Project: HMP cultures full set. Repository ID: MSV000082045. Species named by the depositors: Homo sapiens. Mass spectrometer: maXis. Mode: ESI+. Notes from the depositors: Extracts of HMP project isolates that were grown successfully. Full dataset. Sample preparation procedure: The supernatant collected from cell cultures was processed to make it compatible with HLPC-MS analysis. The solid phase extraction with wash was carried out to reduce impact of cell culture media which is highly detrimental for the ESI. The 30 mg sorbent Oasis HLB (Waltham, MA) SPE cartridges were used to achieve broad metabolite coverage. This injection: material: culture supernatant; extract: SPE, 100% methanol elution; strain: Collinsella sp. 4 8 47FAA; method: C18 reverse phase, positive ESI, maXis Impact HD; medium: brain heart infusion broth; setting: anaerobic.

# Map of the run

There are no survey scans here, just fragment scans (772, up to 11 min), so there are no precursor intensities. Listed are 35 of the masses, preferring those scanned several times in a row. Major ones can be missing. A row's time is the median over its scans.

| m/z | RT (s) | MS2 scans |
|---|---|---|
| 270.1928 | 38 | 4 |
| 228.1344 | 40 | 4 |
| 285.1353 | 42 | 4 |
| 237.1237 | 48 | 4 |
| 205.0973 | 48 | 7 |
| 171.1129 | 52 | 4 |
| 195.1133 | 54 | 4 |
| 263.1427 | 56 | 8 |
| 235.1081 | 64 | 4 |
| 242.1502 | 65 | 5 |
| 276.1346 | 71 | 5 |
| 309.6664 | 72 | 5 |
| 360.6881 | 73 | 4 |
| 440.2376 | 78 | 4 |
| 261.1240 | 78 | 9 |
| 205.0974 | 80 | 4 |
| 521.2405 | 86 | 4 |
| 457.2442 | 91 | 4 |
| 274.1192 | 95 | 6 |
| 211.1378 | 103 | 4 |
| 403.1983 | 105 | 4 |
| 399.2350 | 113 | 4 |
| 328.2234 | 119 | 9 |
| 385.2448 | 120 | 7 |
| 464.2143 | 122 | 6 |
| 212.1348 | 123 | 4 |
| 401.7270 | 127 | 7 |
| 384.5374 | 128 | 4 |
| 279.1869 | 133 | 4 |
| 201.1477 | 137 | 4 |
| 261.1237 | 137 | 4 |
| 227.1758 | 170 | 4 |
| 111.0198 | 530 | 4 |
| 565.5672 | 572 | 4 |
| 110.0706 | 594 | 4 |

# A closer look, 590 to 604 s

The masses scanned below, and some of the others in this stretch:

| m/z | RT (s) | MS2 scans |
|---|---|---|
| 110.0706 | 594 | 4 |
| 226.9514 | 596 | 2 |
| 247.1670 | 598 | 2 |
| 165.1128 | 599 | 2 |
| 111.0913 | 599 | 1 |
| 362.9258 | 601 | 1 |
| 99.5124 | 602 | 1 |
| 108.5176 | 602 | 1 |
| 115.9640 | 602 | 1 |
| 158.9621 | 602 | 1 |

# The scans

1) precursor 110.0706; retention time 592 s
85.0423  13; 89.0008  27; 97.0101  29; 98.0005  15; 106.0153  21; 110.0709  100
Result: Composition C5H8N3+; not identified further. A better scan would help confirm this.

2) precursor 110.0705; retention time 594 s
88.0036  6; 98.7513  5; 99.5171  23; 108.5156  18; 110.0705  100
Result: Composition C5H8N3+; not identified further. A better scan would help confirm this.

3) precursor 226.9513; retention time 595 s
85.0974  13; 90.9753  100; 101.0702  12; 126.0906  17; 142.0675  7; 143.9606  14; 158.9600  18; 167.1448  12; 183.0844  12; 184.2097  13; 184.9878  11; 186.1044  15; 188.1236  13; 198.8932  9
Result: Reads as salt cluster ion. A better scan would help confirm this. (p = 0.95)

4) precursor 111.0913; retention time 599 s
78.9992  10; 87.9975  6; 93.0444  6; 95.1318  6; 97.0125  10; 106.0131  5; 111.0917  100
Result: Composition C6H11N2+; not identified further. A better scan would help confirm this.

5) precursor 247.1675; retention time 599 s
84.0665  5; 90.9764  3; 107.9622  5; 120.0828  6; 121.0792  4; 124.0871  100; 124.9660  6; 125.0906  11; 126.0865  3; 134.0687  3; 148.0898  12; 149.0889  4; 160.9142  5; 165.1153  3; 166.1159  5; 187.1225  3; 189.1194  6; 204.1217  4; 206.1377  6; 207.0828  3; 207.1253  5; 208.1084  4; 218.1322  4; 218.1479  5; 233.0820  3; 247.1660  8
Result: Best ion formula, uncertain: C12H19N6+. A better scan would help confirm this. (p = 0.85).
Peak assignments: 124.0871: C6H10N3+; 247.1660: C12H19N6+ (precursor)

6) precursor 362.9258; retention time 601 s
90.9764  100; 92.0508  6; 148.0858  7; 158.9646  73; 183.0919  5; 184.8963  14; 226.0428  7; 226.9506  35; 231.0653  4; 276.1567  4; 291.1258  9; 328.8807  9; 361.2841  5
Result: Reads as salt cluster ion. (p = 0.80)

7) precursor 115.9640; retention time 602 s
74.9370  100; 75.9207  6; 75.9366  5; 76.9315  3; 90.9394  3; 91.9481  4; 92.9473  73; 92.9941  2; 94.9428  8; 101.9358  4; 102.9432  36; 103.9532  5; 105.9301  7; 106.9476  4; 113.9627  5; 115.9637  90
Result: Reads as inorganic or metal-containing ion. (p = 0.80)

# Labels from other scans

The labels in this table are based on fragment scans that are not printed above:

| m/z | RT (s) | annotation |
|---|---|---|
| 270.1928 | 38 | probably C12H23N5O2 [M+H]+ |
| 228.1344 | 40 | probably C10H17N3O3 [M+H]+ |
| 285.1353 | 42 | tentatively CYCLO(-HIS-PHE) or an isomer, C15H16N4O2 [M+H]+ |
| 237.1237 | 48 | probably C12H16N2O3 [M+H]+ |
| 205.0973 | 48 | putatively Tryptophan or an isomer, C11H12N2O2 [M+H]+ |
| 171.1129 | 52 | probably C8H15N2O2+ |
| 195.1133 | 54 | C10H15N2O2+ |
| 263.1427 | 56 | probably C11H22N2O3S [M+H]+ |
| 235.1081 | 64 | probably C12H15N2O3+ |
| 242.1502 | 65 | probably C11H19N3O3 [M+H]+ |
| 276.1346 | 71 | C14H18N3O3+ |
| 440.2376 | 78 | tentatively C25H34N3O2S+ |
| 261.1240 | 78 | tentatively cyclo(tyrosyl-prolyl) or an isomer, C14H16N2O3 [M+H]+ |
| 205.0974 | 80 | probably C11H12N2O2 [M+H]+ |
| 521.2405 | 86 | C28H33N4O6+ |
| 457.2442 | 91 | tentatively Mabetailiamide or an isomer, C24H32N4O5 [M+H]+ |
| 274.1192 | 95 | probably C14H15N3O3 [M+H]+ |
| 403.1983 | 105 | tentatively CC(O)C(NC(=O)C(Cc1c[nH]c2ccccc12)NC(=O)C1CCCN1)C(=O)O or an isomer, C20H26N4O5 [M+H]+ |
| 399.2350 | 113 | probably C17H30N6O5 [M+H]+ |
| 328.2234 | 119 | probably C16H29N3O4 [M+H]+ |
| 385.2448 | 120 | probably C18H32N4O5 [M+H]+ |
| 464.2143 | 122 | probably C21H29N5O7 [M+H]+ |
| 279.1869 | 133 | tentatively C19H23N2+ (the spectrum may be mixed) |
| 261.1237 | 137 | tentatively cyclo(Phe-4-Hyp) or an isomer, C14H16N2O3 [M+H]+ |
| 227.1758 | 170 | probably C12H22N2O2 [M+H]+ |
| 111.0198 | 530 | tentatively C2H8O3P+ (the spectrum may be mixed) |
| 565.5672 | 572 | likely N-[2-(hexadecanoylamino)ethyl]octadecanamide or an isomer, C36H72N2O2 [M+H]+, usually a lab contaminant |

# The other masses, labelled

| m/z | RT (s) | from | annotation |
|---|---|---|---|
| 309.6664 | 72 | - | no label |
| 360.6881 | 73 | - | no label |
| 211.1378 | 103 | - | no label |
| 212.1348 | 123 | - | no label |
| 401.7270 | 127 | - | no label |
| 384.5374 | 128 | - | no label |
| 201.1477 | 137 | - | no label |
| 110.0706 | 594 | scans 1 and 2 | probably C5H8N3+ |
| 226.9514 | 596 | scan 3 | probably a salt cluster ion |
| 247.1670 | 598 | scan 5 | tentatively C12H19N6+ |
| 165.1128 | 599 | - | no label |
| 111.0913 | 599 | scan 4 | probably C6H11N2+ |
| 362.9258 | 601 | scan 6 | probably a salt cluster ion |
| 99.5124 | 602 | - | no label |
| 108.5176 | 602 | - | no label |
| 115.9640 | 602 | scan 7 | probably an inorganic or metal-containing ion |
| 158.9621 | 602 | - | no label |